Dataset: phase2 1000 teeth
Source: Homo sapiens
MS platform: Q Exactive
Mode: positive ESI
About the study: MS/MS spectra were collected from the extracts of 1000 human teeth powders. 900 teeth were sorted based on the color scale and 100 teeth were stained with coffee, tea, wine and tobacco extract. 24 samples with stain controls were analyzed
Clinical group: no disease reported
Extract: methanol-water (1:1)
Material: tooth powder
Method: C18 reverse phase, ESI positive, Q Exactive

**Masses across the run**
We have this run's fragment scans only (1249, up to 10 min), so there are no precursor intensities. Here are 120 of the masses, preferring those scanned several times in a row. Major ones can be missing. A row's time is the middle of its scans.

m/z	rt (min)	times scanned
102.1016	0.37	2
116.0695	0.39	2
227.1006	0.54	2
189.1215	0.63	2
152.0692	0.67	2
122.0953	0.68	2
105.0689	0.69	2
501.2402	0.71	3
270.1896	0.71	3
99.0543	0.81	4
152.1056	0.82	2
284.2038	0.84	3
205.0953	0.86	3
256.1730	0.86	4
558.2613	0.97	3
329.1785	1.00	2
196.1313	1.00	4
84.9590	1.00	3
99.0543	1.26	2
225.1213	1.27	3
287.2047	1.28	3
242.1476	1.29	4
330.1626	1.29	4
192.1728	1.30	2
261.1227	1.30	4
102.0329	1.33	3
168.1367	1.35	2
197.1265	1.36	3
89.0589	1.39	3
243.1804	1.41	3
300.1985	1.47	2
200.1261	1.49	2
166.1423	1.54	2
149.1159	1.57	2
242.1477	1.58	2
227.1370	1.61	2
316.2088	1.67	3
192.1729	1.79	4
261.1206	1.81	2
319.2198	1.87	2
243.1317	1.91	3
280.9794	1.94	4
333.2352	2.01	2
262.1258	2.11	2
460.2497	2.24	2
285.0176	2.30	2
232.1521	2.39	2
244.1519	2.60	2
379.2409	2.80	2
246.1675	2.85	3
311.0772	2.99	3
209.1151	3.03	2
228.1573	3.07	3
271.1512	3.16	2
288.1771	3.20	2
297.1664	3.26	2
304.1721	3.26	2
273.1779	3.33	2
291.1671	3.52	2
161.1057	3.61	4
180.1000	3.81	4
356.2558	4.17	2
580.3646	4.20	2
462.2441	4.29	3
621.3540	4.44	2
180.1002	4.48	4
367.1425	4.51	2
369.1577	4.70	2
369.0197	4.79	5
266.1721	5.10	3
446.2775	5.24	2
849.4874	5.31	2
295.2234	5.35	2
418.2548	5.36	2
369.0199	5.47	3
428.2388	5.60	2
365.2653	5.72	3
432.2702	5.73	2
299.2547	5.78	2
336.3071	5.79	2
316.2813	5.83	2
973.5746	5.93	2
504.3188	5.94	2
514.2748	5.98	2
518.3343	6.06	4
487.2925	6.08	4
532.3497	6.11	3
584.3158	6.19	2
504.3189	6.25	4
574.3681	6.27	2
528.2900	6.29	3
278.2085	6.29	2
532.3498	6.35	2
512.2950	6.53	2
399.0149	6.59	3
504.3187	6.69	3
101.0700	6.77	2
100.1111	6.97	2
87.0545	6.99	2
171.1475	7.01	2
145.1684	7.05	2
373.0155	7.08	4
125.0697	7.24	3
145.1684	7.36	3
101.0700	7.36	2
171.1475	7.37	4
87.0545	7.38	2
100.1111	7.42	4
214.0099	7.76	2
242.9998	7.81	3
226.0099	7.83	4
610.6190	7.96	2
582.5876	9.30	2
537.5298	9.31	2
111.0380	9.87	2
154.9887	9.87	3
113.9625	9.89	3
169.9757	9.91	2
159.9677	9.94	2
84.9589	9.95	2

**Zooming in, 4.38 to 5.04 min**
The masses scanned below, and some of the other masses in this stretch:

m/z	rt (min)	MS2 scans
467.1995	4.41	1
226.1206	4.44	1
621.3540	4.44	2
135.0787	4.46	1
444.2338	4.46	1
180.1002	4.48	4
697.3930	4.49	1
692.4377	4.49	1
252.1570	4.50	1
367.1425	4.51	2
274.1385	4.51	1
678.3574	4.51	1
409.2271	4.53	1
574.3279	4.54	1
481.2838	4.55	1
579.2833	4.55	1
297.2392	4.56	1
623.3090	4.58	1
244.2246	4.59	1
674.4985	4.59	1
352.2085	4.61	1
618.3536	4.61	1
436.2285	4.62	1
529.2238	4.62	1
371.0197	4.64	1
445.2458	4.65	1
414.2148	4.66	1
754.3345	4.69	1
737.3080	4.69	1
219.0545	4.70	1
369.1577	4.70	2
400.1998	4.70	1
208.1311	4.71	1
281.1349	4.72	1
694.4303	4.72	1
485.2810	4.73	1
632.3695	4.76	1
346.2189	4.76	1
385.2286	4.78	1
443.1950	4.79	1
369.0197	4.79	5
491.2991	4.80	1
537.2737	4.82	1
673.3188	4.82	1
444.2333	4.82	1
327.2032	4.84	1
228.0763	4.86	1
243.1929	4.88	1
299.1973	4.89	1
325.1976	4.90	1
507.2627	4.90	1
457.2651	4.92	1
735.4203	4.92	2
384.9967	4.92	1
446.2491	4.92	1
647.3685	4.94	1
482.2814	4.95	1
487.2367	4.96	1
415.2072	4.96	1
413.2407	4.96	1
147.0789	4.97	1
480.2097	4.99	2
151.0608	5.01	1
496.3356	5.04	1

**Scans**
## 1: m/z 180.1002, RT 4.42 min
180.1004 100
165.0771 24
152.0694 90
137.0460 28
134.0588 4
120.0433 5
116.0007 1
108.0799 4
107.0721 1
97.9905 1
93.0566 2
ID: [M+H]+ of C10H13NO2; best candidate, uncertain: ethyl 4-(methylamino)benzoate, CCOC(=O)c1ccc(NC)cc1. (p = 0.54).
Peak formulas, by exact mass: 108.0799 C7H10N+ loss of C3H4O2 | 120.0433 C7H6NO+ loss of C3H8O | 134.0588 C8H8NO+ loss of C2H6O | 137.0460 C7H7NO2+• | 152.0694 C8H10NO2+ loss of C2H4 | 165.0771 C9H11NO2+• | 180.1004 C10H14NO2+ precursor
Structure candidates for C10H13NO2 [M+H]+, most likely first: ethyl 4-(methylamino)benzoate, CCOC(=O)c1ccc(NC)cc1 0.54 | other 0.46

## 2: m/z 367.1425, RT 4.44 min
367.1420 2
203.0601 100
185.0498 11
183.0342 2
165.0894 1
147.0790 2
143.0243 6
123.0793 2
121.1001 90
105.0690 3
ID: Fragments with one fitting formula: 121.1001 C9H13+. Tentative formulas, best first: C21H20FN2O3+ 0.34.

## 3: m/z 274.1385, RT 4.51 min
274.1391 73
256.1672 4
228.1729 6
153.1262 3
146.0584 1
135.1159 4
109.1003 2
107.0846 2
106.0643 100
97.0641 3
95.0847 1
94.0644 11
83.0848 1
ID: Ion C14H21NNaO3+, likely [M+Na]+ of C14H21NO3; structure open. (p = 0.93). Likely class: Benzene and substituted derivatives. Another ion of the same compound would help confirm this.
Peak formulas, by exact mass: 94.0644 C6H8N+ loss of C8H13NaO3 | 106.0643 C7H8N+ loss of C7H13NaO3 | 274.1391 C14H21NNaO3+ precursor

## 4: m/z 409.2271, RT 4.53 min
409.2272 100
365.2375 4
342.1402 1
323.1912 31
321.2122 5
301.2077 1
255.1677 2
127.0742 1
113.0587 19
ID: Ion C19H34N2NaO6+, likely [M+Na]+ of C19H34N2O6; structure open. (p = 0.95).
Peak formulas, by exact mass: 113.0587 C6H9O2+ | 127.0742 C7H11O2+ | 255.1677 C13H23N2O3+ loss of C6H11NaO3 | 301.2077 C13H30N2NaO4+ loss of C6H4O2 | 321.2122 C16H30N2NaO3+ loss of C3H4O3 | 323.1912 C15H28N2NaO4+ loss of C4H6O2 | 365.2375 C18H34N2NaO4+ loss of CO2 | 409.2272 C19H34N2NaO6+ precursor

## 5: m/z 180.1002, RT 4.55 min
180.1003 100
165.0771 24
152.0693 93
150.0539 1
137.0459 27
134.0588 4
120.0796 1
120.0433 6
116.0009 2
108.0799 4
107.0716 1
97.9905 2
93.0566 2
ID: [M+H]+ of C10H13NO2; best candidate, uncertain: ethyl 4-(methylamino)benzoate, CCOC(=O)c1ccc(NC)cc1. (p = 0.54). Likely class: Benzene and substituted derivatives.
Peak formulas, by exact mass: 120.0433 C7H6NO+ loss of C3H8O | 134.0588 C8H8NO+ loss of C2H6O | 137.0459 C7H7NO2+• | 152.0693 C8H10NO2+ loss of C2H4 | 165.0771 C9H11NO2+• | 180.1003 C10H14NO2+ precursor
Structure candidates for C10H13NO2 [M+H]+, most likely first: ethyl 4-(methylamino)benzoate, CCOC(=O)c1ccc(NC)cc1 0.54 | other 0.46

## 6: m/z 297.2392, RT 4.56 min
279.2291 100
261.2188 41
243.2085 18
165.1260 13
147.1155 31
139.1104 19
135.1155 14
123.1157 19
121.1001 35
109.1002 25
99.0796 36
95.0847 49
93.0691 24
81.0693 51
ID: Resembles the [M+H]+ spectrum of FA 18:3 (m/z 279.2319); the precursor differs by +H2O. Ion formula C18H33O3+. Probably water added: a hydrated form, or a less dehydrated ion of the same compound; the site is not known. The link is tentative.
Peak formulas, by exact mass: 81.0693 C6H9+ | 93.0691 C7H9+ | 95.0847 C7H11+ | 99.0796 C6H11O+ loss of C12H22O2 | 109.1002 C8H13+ loss of C10H20O3 | 121.1001 C9H13+ loss of C9H20O3 | 123.1157 C9H15+ loss of C9H18O3 | 135.1155 C10H15+ loss of C8H18O3 | 139.1104 C9H15O+ loss of C9H18O2 | 147.1155 C11H15+ | 165.1260 C11H17O+ loss of C7H16O2 | 243.2085 C18H27+ loss of 3 H2O | 261.2188 C18H29O+ loss of 2 H2O | 279.2291 C18H31O2+ loss of H2O

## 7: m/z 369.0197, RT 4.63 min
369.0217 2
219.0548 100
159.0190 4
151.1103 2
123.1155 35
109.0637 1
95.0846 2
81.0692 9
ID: Reads as inorganic or metal-containing ion. A better scan would help confirm this. (p = 0.78)

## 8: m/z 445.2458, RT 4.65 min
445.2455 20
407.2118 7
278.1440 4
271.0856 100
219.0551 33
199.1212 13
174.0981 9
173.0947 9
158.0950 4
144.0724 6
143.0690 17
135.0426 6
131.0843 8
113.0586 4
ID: Fragments with one fitting formula: 143.0690 C7H11O3+, 131.0843 C10H11+.

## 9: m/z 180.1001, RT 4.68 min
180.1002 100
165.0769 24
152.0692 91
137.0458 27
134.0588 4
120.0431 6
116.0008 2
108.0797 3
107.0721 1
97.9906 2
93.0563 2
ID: [M+H]+ of C10H13NO2; best candidate, uncertain: ethyl 4-(methylamino)benzoate, CCOC(=O)c1ccc(NC)cc1. (p = 0.54).
Peak formulas, by exact mass: 120.0431 C7H6NO+ loss of C3H8O | 134.0588 C8H8NO+ loss of C2H6O | 137.0458 C7H7NO2+• | 152.0692 C8H10NO2+ loss of C2H4 | 165.0769 C9H11NO2+• | 180.1002 C10H14NO2+ precursor
Structure candidates for C10H13NO2 [M+H]+, most likely first: ethyl 4-(methylamino)benzoate, CCOC(=O)c1ccc(NC)cc1 0.54 | other 0.46

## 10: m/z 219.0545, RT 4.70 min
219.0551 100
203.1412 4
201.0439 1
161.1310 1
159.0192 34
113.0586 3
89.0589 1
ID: Tentative composition C12H12O2P+.

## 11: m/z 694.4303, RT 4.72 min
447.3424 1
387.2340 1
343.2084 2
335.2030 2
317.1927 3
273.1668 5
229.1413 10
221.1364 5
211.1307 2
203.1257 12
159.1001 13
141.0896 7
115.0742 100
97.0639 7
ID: Tentative composition C34H64NO13+. (p = 0.51).
Peak formulas, by exact mass: 97.0639 C6H9O+ | 115.0742 C6H11O2+ | 141.0896 C8H13O2+ | 159.1001 C8H15O3+ | 203.1257 C10H19O4+ | 221.1364 C10H21O5+ | 229.1413 C12H21O4+ | 273.1668 C14H25O5+

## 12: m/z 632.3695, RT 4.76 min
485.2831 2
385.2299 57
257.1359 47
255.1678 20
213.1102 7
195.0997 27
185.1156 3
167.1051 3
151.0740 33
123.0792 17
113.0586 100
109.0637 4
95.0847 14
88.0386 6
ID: Fragments with one fitting formula: 123.0792 C8H11O+, 113.0586 C6H9O2+, 95.0847 C7H11+, 88.0386 C3H6NO2+. Tentative formulas, best first: C30H54N3O11+ 0.11.

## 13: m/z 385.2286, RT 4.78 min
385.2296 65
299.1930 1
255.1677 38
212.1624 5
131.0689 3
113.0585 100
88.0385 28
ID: Tentatively C=C(C)C(=O)OCCOC(=O)NC1CC(C)(C)CC(C)(CNC(=O)OC)C1 or a related isomer (C19H32N2O6, [M+H]+). (p = 0.51). Likely class: Carboxylic acids and derivatives.
Peak formulas, by exact mass: 88.0385 C3H6NO2+ | 113.0585 C6H9O2+ | 212.1624 C12H22NO2+ loss of C7H11NO4 | 255.1677 C13H23N2O3+ loss of C6H10O3 | 385.2296 C19H33N2O6+ precursor
Structure candidates for C19H32N2O6 [M+H]+, most likely first: C=C(C)C(=O)OCCOC(=O)NC1CC(C)(C)CC(C)(CNC(=O)OC)C1 0.41 | C=C(C)C(=O)OCCOC(=O)NCC1(C)CC(NC(=O)OC)CC(C)(C)C1 (in silico) 0.08 | other 0.51

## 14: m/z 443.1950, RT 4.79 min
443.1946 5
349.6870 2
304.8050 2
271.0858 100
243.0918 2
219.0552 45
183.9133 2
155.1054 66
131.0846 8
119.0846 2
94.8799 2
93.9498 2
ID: Fragments with one fitting formula: 155.1054 C9H15O2+, 131.0846 C10H11+. Tentative formulas, best first: C25H32O5P+ 0.14.

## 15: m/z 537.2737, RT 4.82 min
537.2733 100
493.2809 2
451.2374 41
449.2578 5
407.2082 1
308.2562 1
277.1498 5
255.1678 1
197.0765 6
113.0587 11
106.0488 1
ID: Ion C25H42N2NaO9+, likely [M+Na]+ of C25H42N2O9; structure open. (p = 0.94).
Peak formulas, by exact mass: 113.0587 C6H9O2+ | 197.0765 C8H14NaO4+ | 277.1498 C13H22N2NaO3+ | 449.2578 C22H38N2NaO6+ loss of C3H4O3 | 451.2374 C21H36N2NaO7+ loss of C4H6O2 | 537.2733 C25H42N2NaO9+ precursor

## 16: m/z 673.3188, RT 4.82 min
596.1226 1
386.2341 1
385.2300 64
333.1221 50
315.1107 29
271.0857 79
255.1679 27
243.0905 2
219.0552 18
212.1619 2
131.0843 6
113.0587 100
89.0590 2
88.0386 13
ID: Fragments with one fitting formula: 131.0843 C10H11+, 113.0587 C6H9O2+, 88.0386 C3H6NO2+.

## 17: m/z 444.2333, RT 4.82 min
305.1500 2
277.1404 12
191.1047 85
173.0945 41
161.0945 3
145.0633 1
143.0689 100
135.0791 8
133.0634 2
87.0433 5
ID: [M+NH4]+ of C25H30O6, probably C=C(C)C(=O)OCC(O)COc1ccc(C(C)(C)c2ccc(OCC3CO3)cc2)cc1. (p = 0.73).
Peak formulas, by exact mass: 87.0433 C4H7O2+ (*OC(=O)C(=C)C) | 135.0791 C9H11O+ | 143.0689 C7H11O3+ (*CC(O)COC(=O)C(=C)C) | 173.0945 C12H13O+ | 191.1047 C12H15O2+ (*C(C)(C)c1ccc(OCC2CO2)cc1) | 277.1404 C16H21O4+ (*C(C)(C)c1ccc(OCC(O)COC(=O)C(=C)C)cc1)
Structure candidates for C25H30O6 [M+NH4]+, most likely first: C=C(C)C(=O)OCC(O)COc1ccc(C(C)(C)c2ccc(OCC3CO3)cc2)cc1 0.73 | other 0.27

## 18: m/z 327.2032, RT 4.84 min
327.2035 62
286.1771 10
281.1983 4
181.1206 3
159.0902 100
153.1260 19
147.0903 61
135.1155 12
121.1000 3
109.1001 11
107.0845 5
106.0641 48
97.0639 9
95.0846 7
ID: Ion C20H27N2O2+, likely [M+H]+ of C20H26N2O2; structure open. (p = 0.94).
Peak formulas, by exact mass: 95.0846 C7H11+ | 97.0639 C6H9O+ | 106.0641 C7H8N+ | 107.0845 C8H11+ | 109.1001 C8H13+ | 135.1155 C10H15+ loss of C10H12N2O2 | 147.0903 C9H11N2+ loss of C11H16O2 | 153.1260 C10H17O+ loss of C10H10N2O | 159.0902 C10H11N2+ loss of C10H16O2 | 281.1983 C19H25N2+ loss of CH2O2 | 286.1771 C18H24NO2+ loss of C2H3N | 327.2035 C20H27N2O2+ precursor

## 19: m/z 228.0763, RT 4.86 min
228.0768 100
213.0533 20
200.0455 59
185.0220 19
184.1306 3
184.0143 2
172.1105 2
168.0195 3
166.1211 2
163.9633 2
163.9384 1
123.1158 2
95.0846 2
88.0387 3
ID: Ion C11H15ClNO2+, likely [M+H]+ of C11H14ClNO2; structure open. (p = 0.71).
Peak formulas, by exact mass: 88.0387 C3H6NO2+ loss of C8H9Cl | 168.0195 C8H7ClNO+ loss of C3H8O | 185.0220 C8H8ClNO2+• | 200.0455 C9H11ClNO2+ loss of C2H4 | 213.0533 C10H12ClNO2+• | 228.0768 C11H15ClNO2+ precursor
Structure candidates for C11H14ClNO2 [M+H]+, most likely first: ethyl 3-chloro-4-(dimethylamino)benzoate, CCOC(=O)c1ccc(N(C)C)c(Cl)c1 0.12 | ethyl 3-chloro-5-(dimethylamino)benzoate, CCOC(=O)c1cc(Cl)cc(N(C)C)c1 0.08 | ethyl 2-chloro-4-(dimethylamino)benzoate, CCOC(=O)c1ccc(N(C)C)cc1Cl 0.03 | other 0.77

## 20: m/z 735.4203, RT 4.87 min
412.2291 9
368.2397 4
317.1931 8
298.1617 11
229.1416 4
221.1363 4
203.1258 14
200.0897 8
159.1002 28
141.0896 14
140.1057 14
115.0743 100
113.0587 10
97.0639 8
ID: Fragments with one fitting formula: 159.1002 C8H15O3+, 141.0896 C8H13O2+, 140.1057 C8H14NO+, 115.0743 C6H11O2+, 113.0587 C6H9O2+, 97.0639 C6H9O+. Tentative formulas, best first: C35H63N2O14+ 0.14.

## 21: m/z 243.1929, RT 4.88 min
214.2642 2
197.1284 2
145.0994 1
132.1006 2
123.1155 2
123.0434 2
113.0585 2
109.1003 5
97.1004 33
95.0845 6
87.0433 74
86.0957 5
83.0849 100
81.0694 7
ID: Ion C14H27O3+, likely [M+H]+ of C14H26O3; structure open. (p = 0.89).
Peak formulas, by exact mass: 81.0694 C6H9+ loss of C8H18O3 | 83.0849 C6H11+ loss of C8H16O3 | 87.0433 C4H7O2+ loss of C10H20O | 95.0845 C7H11+ loss of C7H16O3 | 97.1004 C7H13+ loss of C7H14O3 | 109.1003 C8H13+ loss of C6H14O3
Structure candidates for C14H26O3 [M+H]+, most likely first: O=C(OCCCCCCCCCCO)C1CC1 (in silico) 0.07 | 10-hydroxydecyl 2-methylprop-2-enoate, C=C(C)C(=O)OCCCCCCCCCCO 0.06 | Menthyl (R,S)-3-hydroxybutyrate, CC(O)CC(=O)OC1CC(C)CCC1C(C)C 0.04 | other 0.83

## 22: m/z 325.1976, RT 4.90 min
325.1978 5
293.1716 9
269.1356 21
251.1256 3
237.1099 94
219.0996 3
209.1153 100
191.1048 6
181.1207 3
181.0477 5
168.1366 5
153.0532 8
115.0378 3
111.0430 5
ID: Ion C18H29O5+, likely [M+H]+ of C18H28O5; structure open. (p = 0.84).
Peak formulas, by exact mass: 111.0430 C6H7O2+ | 153.0532 C8H9O3+ loss of C10H20O2 | 181.0477 C9H9O4+ loss of C9H20O | 191.1048 C12H15O2+ loss of C6H14O3 | 209.1153 C12H17O3+ loss of C6H12O2 | 237.1099 C13H17O4+ loss of C5H12O | 269.1356 C14H21O5+ loss of C4H8 | 293.1716 C17H25O4+ loss of CH4O | 325.1978 C18H29O5+ precursor

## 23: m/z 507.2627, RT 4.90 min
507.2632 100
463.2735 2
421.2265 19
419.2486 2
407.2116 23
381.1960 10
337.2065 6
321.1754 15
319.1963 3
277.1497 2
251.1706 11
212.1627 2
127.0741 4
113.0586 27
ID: Ion C24H40N2NaO8+, likely [M+Na]+ of C24H40N2O8; structure open. (p = 0.91). Likely class: Carboxylic acids and derivatives.
Peak formulas, by exact mass: 113.0586 C6H9O2+ | 127.0741 C7H11O2+ | 212.1627 C12H22NO2+ | 251.1706 C12H24N2NaO2+ | 277.1497 C13H22N2NaO3+ | 319.1963 C16H28N2NaO3+ loss of C8H12O5 | 321.1754 C15H26N2NaO4+ loss of C9H14O4 | 337.2065 C16H30N2NaO4+ loss of C8H10O4 | 381.1960 C17H30N2NaO6+ loss of C7H10O2 | 407.2116 C19H32N2NaO6+ loss of C5H8O2 | 421.2265 C20H34N2NaO6+ loss of C4H6O2 | 463.2735 C23H40N2NaO6+ loss of CO2 | 507.2632 C24H40N2NaO8+ precursor

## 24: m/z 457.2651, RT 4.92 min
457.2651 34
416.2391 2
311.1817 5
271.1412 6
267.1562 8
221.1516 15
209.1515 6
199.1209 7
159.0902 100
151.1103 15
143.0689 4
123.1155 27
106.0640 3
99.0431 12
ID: Tentative composition C26H37N2O5+. (p = 0.54).
Peak formulas, by exact mass: 99.0431 C5H7O2+ | 123.1155 C9H15+ | 143.0689 C7H11O3+ | 151.1103 C10H15O+ | 159.0902 C10H11N2+ | 199.1209 C13H15N2+ | 209.1515 C13H21O2+ | 221.1516 C14H21O2+ | 267.1562 C15H23O4+ loss of C11H14N2O | 271.1412 C16H19N2O2+ loss of C10H18O3 | 311.1817 C17H27O5+ loss of C9H10N2 | 457.2651 C26H37N2O5+ precursor

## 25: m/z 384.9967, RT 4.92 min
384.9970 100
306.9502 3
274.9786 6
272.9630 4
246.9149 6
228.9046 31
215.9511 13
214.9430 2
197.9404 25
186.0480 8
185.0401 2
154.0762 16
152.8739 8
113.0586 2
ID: Reads as inorganic or metal-containing ion. (p = 0.80)

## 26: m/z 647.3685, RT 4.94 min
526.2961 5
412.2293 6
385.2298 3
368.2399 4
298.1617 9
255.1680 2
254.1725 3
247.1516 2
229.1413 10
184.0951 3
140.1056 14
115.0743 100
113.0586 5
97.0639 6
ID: Fragments with one fitting formula: 140.1056 C8H14NO+, 115.0743 C6H11O2+, 97.0639 C6H9O+. Tentative formulas, best first: C31H55N2O12+ 0.19.

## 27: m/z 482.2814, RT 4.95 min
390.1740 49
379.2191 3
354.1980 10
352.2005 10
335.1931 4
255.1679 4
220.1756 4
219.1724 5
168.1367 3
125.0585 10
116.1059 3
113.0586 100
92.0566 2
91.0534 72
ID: Fragments with one fitting formula: 125.0585 C7H9O2+, 113.0586 C6H9O2+, 91.0534 C7H7+. Tentative formulas, best first: C24H40N3O7+ 0.18.

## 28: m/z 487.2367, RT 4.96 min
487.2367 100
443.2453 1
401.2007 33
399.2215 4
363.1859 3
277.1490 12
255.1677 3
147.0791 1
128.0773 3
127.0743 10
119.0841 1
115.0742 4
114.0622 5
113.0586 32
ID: Tentative composition C24H36N2NaO7+. (p = 0.69).
Peak formulas, by exact mass: 113.0586 C6H9O2+ | 115.0742 C6H11O2+ | 127.0743 C7H11O2+ | 255.1677 C13H23N2O3+ | 277.1490 C13H22N2NaO3+ | 363.1859 C17H28N2NaO5+ loss of C7H8O2 | 399.2215 C21H32N2NaO4+ loss of C3H4O3 | 401.2007 C20H30N2NaO5+ loss of C4H6O2 | 487.2367 C24H36N2NaO7+ precursor

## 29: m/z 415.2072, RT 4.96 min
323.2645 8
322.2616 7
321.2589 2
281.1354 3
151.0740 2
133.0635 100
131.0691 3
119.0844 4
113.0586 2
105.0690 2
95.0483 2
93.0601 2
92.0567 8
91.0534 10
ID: Tentatively Dimethyldibenzylidene sorbitol, Cc1ccc(C2OC3COC(c4ccc(C)c(C)c4)OC3C(C(O)CO)O2)cc1C or a related isomer (C24H30O6, [M+H]+). (p = 0.58).
Peak formulas, by exact mass: 91.0534 C7H7+ | 119.0844 C9H11+ | 133.0635 C9H9O+
Structure candidates for C24H30O6 [M+H]+, most likely first: Dimethyldibenzylidene sorbitol, Cc1ccc(C2OC3COC(c4ccc(C)c(C)c4)OC3C(C(O)CO)O2)cc1C 0.24 | Cc1cc(C)cc(C2OC3COC(c4cc(C)cc(C)c4)OC3C(C(O)CO)O2)c1 0.08 | CCc1ccc(C2OC3COC(c4ccc(CC)cc4)OC3C(C(O)CO)O2)cc1 0.06 | Cc1ccc(C2OC3COC(c4ccc(C)cc4C)OC3C(C(O)CO)O2)c(C)c1 0.05 | Cc1ccc(C2OCC(C(O)C(O)C3COC(c4ccc(C)c(C)c4)O3)O2)cc1C 0.05 | other 0.52

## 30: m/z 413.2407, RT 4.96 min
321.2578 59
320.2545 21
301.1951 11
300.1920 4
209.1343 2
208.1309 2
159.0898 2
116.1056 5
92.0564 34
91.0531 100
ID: Tentative composition C24H33N2O4+. A better scan would help confirm this. (p = 0.80).
Peak formulas, by exact mass: 91.0531 C7H7+ | 116.1056 C6H14NO+ | 300.1920 C19H26NO2+ loss of C5H7NO2

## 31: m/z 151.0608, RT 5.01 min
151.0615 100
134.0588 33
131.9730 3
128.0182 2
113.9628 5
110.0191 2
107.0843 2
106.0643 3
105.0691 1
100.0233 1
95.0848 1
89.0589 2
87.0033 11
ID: Fragments with one fitting formula: 106.0643 C7H8N+, 89.0589 C4H9O2+.

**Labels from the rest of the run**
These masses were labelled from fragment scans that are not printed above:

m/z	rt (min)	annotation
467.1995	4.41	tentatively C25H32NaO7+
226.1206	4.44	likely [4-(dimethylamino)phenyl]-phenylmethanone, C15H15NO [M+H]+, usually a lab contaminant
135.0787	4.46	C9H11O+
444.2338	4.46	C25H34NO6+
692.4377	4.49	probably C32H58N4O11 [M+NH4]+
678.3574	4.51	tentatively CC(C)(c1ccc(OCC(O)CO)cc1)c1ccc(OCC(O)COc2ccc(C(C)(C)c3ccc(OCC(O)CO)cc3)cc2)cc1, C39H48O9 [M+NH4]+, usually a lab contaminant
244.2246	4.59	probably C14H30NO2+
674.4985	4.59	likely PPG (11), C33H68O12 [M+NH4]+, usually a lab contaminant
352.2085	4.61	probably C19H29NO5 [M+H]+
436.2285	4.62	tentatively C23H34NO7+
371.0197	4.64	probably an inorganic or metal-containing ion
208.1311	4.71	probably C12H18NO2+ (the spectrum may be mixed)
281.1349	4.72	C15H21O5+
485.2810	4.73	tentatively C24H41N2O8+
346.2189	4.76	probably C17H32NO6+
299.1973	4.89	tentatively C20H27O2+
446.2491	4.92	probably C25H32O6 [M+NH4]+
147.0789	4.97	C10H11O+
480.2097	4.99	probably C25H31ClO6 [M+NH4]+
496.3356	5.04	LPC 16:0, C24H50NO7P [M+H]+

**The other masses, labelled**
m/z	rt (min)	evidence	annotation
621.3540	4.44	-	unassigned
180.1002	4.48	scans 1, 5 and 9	tentatively ethyl 4-(methylamino)benzoate, C10H13NO2 [M+H]+
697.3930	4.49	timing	probably [M+Na]+ of the molecule that gives 692.4377 (C32H58N4O11)
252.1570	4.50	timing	probably [M+H]+ of the molecule that gives 274.1385 (C14H21NO3)
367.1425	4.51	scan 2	unassigned
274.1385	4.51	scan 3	probably C14H21NO3 [M+Na]+
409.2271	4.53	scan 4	probably C19H34N2O6 [M+Na]+
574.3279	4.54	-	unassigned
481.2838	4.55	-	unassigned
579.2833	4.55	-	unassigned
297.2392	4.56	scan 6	C18H33O3+
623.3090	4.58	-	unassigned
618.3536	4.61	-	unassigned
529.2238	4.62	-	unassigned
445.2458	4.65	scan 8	unassigned
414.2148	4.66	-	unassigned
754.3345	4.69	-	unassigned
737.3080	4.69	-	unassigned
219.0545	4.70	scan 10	tentatively C12H12O2P+
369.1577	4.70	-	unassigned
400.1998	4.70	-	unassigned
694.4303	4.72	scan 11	tentatively C34H64NO13+
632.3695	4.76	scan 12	unassigned
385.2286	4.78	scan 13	tentatively C=C(C)C(=O)OCCOC(=O)NC1CC(C)(C)CC(C)(CNC(=O)OC)C1 or an isomer, C19H32N2O6 [M+H]+, usually a lab contaminant
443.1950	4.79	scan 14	unassigned
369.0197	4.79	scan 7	probably an inorganic or metal-containing ion
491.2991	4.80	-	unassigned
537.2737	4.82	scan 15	probably C25H42N2O9 [M+Na]+
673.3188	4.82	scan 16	unassigned
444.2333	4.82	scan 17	likely C=C(C)C(=O)OCC(O)COc1ccc(C(C)(C)c2ccc(OCC3CO3)cc2)cc1, C25H30O6 [M+NH4]+
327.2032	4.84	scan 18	probably C20H26N2O2 [M+H]+
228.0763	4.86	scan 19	probably C11H14ClNO2 [M+H]+
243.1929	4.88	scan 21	probably C14H26O3 [M+H]+
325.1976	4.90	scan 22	probably C18H28O5 [M+H]+
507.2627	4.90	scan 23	probably C24H40N2O8 [M+Na]+
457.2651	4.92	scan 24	tentatively C26H37N2O5+
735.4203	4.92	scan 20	unassigned
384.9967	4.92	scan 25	probably an inorganic or metal-containing ion
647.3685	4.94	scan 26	unassigned
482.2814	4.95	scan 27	unassigned
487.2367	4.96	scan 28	tentatively C24H36N2NaO7+
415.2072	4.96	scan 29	tentatively Dimethyldibenzylidene sorbitol or an isomer, C24H30O6 [M+H]+
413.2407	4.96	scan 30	tentatively C24H33N2O4+
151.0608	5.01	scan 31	unassigned

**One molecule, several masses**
- At 4.49 min, 2 masses probably come from one molecule, C32H58N4O11: 692.4377 [M+NH4]+ and 697.3930 [M+Na]+.
- At 4.51 min, 2 masses probably come from one molecule, C14H21NO3: 274.1385 [M+Na]+ and 252.1570 [M+H]+.